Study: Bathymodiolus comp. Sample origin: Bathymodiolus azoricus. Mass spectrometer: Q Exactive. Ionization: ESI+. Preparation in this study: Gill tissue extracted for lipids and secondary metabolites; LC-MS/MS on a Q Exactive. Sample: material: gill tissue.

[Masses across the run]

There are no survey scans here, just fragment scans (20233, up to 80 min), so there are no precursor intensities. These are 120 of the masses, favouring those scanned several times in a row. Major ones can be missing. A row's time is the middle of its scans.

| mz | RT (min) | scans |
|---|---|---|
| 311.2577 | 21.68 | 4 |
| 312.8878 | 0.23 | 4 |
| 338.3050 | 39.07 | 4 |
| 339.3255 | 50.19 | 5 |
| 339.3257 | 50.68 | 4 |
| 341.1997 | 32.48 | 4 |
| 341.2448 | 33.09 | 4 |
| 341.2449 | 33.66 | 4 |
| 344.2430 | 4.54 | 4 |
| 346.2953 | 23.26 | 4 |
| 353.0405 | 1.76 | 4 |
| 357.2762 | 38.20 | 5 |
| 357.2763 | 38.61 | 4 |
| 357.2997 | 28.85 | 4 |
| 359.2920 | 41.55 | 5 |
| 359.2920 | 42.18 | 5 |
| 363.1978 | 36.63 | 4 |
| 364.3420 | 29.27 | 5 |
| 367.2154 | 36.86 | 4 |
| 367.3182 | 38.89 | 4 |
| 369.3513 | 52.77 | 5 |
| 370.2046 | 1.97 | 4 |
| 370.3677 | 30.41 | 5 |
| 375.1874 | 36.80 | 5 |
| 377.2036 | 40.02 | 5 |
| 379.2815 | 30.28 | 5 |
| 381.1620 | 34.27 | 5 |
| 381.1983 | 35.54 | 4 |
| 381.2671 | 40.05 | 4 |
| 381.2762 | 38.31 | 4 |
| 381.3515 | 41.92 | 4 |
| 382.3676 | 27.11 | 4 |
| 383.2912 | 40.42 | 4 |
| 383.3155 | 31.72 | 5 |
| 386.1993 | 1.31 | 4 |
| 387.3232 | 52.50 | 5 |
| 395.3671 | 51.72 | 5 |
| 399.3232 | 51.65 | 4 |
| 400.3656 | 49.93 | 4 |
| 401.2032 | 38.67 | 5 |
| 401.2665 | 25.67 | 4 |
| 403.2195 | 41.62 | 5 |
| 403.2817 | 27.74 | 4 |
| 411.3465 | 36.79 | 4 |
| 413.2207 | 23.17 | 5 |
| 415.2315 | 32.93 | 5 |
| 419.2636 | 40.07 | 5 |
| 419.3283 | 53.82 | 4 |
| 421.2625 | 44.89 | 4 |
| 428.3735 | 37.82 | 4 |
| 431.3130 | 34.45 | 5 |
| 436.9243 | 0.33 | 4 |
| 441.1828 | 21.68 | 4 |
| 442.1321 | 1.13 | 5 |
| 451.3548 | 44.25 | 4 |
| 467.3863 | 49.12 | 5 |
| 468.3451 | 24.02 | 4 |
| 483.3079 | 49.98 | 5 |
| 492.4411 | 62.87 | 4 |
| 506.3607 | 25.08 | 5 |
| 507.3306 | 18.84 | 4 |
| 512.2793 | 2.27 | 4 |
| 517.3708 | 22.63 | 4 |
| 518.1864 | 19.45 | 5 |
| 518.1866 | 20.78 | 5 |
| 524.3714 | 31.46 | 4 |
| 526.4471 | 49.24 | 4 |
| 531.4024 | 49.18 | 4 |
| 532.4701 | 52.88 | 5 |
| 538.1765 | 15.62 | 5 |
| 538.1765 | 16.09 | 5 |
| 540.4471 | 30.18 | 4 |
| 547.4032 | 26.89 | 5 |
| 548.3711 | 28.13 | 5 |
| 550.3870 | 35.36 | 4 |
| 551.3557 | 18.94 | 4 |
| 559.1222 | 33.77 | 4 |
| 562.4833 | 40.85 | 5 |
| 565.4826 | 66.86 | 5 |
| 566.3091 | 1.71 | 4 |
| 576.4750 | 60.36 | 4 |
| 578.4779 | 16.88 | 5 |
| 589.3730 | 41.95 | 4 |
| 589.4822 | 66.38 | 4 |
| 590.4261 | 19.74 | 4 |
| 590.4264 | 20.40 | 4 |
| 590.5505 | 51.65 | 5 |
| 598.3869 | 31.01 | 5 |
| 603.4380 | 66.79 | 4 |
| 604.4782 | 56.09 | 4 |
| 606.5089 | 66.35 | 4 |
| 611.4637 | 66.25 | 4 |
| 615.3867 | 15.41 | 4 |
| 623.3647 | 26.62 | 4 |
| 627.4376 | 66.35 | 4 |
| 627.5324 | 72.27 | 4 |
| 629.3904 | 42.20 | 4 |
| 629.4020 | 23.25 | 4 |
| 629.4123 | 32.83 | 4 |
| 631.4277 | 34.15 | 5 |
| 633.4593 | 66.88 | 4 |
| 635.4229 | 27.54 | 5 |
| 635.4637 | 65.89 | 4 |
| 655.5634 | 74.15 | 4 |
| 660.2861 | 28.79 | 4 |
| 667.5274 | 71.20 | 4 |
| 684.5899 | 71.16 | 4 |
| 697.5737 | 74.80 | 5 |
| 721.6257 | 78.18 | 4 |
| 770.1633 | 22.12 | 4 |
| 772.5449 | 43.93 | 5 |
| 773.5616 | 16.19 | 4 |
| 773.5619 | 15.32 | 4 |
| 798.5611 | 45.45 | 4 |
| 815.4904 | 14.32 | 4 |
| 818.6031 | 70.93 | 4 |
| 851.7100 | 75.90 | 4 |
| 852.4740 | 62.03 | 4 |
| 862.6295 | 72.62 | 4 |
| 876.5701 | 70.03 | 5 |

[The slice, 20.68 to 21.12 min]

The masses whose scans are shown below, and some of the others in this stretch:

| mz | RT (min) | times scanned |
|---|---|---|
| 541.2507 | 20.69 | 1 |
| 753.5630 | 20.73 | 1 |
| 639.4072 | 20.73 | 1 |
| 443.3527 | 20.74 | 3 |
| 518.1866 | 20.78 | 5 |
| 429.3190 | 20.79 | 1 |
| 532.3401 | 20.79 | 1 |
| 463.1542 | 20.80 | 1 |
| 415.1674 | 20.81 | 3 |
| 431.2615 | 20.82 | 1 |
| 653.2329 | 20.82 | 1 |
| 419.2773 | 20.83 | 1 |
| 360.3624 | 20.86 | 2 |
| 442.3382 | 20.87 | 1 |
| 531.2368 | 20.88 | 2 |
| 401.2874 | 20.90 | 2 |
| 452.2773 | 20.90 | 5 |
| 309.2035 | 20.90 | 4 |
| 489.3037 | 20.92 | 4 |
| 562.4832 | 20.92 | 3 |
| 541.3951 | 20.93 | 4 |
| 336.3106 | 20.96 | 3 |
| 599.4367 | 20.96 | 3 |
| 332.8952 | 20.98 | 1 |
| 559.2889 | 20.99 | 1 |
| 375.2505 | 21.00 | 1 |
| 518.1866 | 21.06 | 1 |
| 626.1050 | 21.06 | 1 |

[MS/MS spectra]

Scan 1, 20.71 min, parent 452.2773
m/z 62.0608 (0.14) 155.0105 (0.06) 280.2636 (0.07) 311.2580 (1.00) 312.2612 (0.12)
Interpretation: LPE 16:1, C21H42NO7P, [M+H]+; lysophosphatidylethanolamine by its class-specific fragments.

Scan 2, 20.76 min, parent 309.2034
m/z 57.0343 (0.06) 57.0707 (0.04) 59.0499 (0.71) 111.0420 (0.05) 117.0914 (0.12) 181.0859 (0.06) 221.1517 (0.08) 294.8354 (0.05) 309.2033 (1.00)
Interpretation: [M+Na]+ of C16H30O4; best candidate, uncertain: 2,2,4-Trimethyl-1,3-pentadienol diisobutyrate, CC(C)C(=O)OCC(C)(C)C(OC(=O)C(C)C)C(C)C.
Structure candidates for C16H30O4 [M+Na]+, most likely first: 2,2,4-Trimethyl-1,3-pentadienol diisobutyrate, CC(C)C(=O)OCC(C)(C)C(OC(=O)C(C)C)C(C)C, p=0.52; something else, p=0.48

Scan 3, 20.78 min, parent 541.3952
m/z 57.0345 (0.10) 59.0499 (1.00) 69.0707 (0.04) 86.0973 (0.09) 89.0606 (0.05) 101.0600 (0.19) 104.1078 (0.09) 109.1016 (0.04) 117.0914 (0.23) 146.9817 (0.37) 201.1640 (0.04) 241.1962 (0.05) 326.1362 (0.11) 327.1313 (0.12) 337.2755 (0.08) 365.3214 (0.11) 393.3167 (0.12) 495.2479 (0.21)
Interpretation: [M+H]+ of C27H56O10; best candidate, uncertain: PPG (9), CC(O)COC(C)COC(C)COC(C)COC(C)COC(C)COC(C)COC(C)COC(C)CO. Likely class: Organooxygen compounds.
Structure candidates for C27H56O10 [M+H]+, most likely first: PPG (9), CC(O)COC(C)COC(C)COC(C)COC(C)COC(C)COC(C)COC(C)COC(C)CO, p=0.67; something else, p=0.33

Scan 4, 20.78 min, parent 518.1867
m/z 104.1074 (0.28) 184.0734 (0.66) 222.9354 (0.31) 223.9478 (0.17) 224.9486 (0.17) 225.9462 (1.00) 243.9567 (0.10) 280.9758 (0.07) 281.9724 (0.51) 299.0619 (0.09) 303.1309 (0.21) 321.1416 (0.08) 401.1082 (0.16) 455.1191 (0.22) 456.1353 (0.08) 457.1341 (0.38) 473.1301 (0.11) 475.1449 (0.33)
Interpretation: Neutral losses: C2H7N to 473.1301. By mass alone: 104.1074 C5H14NO+. Often a marker: 104.1074 (choline); isomers are possible. No confident formula. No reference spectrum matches.

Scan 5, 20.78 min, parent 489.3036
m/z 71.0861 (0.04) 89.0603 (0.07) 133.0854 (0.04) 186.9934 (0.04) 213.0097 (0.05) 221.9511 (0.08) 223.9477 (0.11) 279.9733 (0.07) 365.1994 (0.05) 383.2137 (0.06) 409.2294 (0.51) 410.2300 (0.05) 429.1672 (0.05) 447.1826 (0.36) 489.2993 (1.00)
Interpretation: By mass alone: 89.0603 C4H9O2+, 71.0861 C5H11+. No confident formula. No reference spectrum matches.

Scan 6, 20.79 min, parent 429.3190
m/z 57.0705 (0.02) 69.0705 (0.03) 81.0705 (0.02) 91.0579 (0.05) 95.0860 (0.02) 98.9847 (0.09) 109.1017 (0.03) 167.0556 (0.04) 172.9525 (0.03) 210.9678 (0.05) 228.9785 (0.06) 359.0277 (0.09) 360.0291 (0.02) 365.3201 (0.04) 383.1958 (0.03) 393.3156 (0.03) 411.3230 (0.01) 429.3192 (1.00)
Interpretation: By mass alone: 109.1017 C8H13+, 95.0860 C7H11+, 81.0705 C6H9+, 69.0705 C5H9+, 57.0705 C4H9+. No confident formula. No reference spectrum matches.

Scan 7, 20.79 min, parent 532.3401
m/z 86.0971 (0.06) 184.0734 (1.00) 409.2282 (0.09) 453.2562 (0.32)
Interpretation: Best ion formula, uncertain: C27H51NO7P+. Likely class: Glycerophospholipids.

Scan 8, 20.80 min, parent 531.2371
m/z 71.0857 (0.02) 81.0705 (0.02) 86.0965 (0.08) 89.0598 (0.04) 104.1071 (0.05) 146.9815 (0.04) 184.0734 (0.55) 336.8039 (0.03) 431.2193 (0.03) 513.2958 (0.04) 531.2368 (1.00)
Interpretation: By mass alone: 104.1071 C5H14NO+, 89.0598 C4H9O2+, 86.0965 C5H12N+. No confident formula. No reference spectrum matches.

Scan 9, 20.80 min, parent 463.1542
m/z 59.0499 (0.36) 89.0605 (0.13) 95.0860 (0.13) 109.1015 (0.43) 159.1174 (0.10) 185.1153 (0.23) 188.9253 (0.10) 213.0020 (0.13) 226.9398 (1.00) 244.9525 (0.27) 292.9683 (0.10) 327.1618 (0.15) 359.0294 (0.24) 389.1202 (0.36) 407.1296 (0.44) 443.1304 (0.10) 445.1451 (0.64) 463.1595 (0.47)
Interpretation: Neutral losses: H2O to 445.1451. By mass alone: 159.1174 C12H15+, 109.1015 C8H13+, 95.0860 C7H11+, 89.0605 C4H9O2+. No confident formula. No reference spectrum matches.

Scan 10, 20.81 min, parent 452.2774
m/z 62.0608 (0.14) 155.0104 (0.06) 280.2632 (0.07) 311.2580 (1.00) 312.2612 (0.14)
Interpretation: [M+H]+ of LPE 16:1, C21H42NO7P (rule-based lipid annotation).

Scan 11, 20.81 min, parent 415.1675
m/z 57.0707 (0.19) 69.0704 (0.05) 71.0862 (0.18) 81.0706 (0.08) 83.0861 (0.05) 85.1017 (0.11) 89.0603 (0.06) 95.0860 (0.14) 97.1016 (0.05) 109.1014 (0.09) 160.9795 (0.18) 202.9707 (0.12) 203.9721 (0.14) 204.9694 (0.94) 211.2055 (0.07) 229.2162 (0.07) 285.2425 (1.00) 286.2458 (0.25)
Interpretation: By mass alone: 109.1014 C8H13+, 95.0860 C7H11+, 85.1017 C6H13+, 81.0706 C6H9+, 71.0862 C5H11+. No confident formula. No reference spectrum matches.

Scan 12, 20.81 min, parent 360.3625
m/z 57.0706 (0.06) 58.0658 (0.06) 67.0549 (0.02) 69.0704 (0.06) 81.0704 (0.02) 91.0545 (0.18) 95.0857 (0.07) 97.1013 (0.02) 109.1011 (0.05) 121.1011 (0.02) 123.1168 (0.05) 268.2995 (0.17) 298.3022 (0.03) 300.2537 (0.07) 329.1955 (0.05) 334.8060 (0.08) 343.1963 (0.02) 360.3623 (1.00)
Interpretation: Likely Cetalkonium, CCCCCCCCCCCCCCCC[N+](C)(C)Cc1ccccc1 or a close isomer (C25H46N, [M]+). Likely class: Benzene and substituted derivatives.

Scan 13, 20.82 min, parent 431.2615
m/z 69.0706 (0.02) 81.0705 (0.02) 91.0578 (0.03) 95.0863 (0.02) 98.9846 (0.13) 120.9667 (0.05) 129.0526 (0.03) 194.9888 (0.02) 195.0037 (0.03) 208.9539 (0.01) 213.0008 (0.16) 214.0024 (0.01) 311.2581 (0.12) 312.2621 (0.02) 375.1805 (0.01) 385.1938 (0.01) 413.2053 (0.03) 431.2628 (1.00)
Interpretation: Ion C20H40NaO8+, likely [M+Na]+ of C20H40O8; structure open. Another ion of the same compound would help confirm this.

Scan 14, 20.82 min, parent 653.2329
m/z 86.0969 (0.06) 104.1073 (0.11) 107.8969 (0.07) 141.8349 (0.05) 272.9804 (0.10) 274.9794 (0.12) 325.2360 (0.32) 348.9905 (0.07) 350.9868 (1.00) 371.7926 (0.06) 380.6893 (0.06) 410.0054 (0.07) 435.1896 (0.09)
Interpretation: By mass alone: 104.1073 C5H14NO+, 86.0969 C5H12N+. No confident formula. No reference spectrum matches.

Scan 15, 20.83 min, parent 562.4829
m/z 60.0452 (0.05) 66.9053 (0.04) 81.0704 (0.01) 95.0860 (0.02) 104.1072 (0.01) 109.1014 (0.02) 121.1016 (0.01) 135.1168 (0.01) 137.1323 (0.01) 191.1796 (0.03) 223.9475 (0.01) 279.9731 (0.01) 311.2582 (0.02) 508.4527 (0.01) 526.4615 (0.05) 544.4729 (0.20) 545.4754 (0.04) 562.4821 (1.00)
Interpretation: Ion C35H64NO4+, likely [M+H]+ of C35H63NO4; structure open.
Structure candidates for C35H63NO4 [M+H]+, most likely first: 35-aminobacteriohopane-31,32,33,34-tetrol, CC(CC(O)C(O)C(O)C(O)CN)C1CCC2(C)C1CCC1(C)C2CCC2C3(C)CCCC(C)(C)C3CCC21C, p=0.16; CC(C(O)C(O)C(O)C(O)CN)C1CCC2(C)C1CCC1(C)C2CCC2C3(C)CCC(C)C(C)(C)C3CCC21C (in silico), p=0.05; something else, p=0.79

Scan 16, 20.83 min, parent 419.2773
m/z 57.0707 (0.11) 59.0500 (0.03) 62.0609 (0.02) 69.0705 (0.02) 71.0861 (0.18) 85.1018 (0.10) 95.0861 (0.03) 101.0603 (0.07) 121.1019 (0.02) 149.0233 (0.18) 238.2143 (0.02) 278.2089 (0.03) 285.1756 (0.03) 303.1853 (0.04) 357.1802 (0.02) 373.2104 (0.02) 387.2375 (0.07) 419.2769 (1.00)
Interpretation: By mass alone: 149.0233 C8H5O3+, 101.0603 C5H9O2+, 95.0861 C7H11+, 85.1018 C6H13+, 71.0861 C5H11+. Often a marker: 149.0233 (phthalate); isomers are possible. No confident formula. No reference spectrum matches.

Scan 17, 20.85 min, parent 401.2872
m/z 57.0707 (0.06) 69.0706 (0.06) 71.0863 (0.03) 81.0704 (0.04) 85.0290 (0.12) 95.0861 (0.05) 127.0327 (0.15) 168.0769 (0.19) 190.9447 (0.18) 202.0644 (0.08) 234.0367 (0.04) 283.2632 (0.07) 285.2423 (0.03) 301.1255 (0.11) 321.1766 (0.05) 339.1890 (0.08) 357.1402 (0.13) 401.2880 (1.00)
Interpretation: Best ion formula, uncertain: C18H37N6O4+. This spectrum alone may not be enough to confirm it.

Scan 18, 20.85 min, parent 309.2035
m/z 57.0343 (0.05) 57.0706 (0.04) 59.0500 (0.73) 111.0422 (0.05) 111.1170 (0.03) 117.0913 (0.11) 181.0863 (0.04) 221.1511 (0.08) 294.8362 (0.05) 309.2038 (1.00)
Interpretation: [M+Na]+ of C16H30O4; best candidate, uncertain: 2,2,4-Trimethyl-1,3-pentadienol diisobutyrate, CC(C)C(=O)OCC(C)(C)C(OC(=O)C(C)C)C(C)C.
Structure candidates for C16H30O4 [M+Na]+, most likely first: 2,2,4-Trimethyl-1,3-pentadienol diisobutyrate, CC(C)C(=O)OCC(C)(C)C(OC(=O)C(C)C)C(C)C, p=0.52; something else, p=0.48

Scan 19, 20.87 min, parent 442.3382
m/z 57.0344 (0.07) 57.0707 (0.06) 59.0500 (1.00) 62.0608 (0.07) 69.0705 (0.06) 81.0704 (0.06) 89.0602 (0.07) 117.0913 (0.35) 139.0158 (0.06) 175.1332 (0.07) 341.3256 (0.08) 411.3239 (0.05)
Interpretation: Likely PPG (7), CC(O)COC(C)COC(C)COC(C)COC(C)COC(C)COC(C)CO or a close isomer (C21H44O8, [M+NH4]+). Likely class: Organooxygen compounds.
Structure candidates for C21H44O8 [M+NH4]+, most likely first: PPG (7), CC(O)COC(C)COC(C)COC(C)COC(C)COC(C)COC(C)CO, p=0.32; CC(O)COCC(C)OCC(C)OCC(C)OCC(C)OCC(C)OCC(C)O, p=0.06; something else, p=0.62

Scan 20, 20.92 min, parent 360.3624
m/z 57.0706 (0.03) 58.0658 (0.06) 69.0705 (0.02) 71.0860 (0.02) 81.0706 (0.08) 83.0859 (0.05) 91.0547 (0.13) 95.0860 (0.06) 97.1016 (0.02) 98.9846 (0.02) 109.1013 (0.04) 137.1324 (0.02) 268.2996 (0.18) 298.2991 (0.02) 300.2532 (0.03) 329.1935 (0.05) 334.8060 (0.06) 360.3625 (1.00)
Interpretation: The ion is C25H46N+. Likely class: Benzene and substituted derivatives.

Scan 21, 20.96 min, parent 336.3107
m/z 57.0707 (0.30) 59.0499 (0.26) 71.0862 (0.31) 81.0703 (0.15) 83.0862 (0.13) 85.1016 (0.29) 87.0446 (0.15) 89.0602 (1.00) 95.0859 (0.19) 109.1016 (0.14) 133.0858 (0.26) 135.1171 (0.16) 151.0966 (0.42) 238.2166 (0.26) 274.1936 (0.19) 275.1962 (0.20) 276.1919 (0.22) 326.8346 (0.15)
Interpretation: Best ion formula, uncertain: C18H42NO4+. Likely class: Organooxygen compounds.

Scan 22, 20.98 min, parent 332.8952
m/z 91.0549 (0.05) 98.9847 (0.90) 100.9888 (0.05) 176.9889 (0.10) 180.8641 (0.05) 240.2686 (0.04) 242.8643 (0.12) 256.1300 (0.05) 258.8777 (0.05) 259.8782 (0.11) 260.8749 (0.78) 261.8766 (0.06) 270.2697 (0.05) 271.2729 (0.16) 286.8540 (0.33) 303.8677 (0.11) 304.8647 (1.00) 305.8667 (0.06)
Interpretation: Likely inorganic or metal-containing ion.

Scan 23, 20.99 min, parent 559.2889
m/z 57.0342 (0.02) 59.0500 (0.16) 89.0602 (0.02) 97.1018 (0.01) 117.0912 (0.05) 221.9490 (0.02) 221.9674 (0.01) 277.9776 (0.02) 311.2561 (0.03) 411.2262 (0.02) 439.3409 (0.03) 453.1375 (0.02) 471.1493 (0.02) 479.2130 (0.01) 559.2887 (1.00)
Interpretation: By mass alone: 117.0912 C6H13O2+, 89.0602 C4H9O2+, 57.0342 C3H5O+. No confident formula. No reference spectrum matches.

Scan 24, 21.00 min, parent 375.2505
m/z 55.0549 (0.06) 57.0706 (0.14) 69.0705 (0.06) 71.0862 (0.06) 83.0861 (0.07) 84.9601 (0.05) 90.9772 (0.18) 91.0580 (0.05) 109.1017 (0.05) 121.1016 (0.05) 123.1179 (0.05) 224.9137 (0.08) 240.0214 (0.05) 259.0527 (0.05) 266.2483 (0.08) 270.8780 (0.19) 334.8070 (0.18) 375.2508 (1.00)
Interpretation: By mass alone: 109.1017 C8H13+, 83.0861 C6H11+, 71.0862 C5H11+, 69.0705 C5H9+, 55.0549 C4H7+. No confident formula. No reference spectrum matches.

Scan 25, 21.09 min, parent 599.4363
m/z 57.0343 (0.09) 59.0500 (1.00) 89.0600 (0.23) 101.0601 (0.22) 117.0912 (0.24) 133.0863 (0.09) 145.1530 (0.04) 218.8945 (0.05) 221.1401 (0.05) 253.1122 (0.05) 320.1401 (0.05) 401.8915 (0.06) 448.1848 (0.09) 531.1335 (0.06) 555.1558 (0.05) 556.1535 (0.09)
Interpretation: Tentatively CC(O)COC(C)COC(C)COC(C)COC(C)COCC(C)OCC(C)OCC(C)OCC(C)OCC(C)O or a related isomer (C30H62O11, [M+H]+). Likely class: Organooxygen compounds.

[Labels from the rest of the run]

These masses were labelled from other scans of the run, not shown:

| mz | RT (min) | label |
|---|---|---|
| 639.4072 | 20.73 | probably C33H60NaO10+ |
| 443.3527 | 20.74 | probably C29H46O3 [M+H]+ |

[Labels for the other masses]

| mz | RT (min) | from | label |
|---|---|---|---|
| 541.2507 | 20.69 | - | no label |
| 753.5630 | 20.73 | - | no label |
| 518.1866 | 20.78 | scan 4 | no label |
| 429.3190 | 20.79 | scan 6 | no label |
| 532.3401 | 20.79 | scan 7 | tentatively C27H51NO7P+ |
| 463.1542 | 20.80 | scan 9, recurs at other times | no label (perhaps background, or a peak's tail) |
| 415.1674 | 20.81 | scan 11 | no label |
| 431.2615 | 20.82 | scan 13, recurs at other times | probably C20H40O8 [M+Na]+ (perhaps background, or a peak's tail) |
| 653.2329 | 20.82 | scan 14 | no label |
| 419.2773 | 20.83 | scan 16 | no label |
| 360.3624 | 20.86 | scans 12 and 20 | likely Cetalkonium or an isomer, C25H46N [M]+, usually a lab contaminant |
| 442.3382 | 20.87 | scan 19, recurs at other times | likely PPG (7) or an isomer, C21H44O8 [M+NH4]+, usually a lab contaminant (perhaps background, or a peak's tail) |
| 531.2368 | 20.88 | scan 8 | no label |
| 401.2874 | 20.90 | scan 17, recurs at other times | tentatively C18H37N6O4+ (perhaps background, or a peak's tail) |
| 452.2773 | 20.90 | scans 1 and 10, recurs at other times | LPE 16:1, C21H42NO7P [M+H]+ (perhaps background, or a peak's tail) |
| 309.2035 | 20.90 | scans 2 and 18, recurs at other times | tentatively 2,2,4-Trimethyl-1,3-pentadienol diisobutyrate, C16H30O4 [M+Na]+, usually a lab contaminant (perhaps background, or a peak's tail) |
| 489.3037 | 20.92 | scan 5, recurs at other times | no label (perhaps background, or a peak's tail) |
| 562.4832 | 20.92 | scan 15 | probably C35H63NO4 [M+H]+ |
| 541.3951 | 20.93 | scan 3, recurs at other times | tentatively PPG (9), C27H56O10 [M+H]+, usually a lab contaminant (perhaps background, or a peak's tail) |
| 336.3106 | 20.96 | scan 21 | tentatively C18H42NO4+ |
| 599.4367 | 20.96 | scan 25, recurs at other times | tentatively CC(O)COC(C)COC(C)COC(C)COC(C)COCC(C)OCC(C)OCC(C)OCC(C)OCC(C)O or an isomer, C30H62O11 [M+H]+, usually a lab contaminant (perhaps background, or a peak's tail) |
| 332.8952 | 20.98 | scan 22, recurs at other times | probably an inorganic or metal-containing ion (perhaps background, or a peak's tail) |
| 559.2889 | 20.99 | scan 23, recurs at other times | no label (perhaps background, or a peak's tail) |
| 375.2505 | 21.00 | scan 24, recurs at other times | no label (perhaps background, or a peak's tail) |
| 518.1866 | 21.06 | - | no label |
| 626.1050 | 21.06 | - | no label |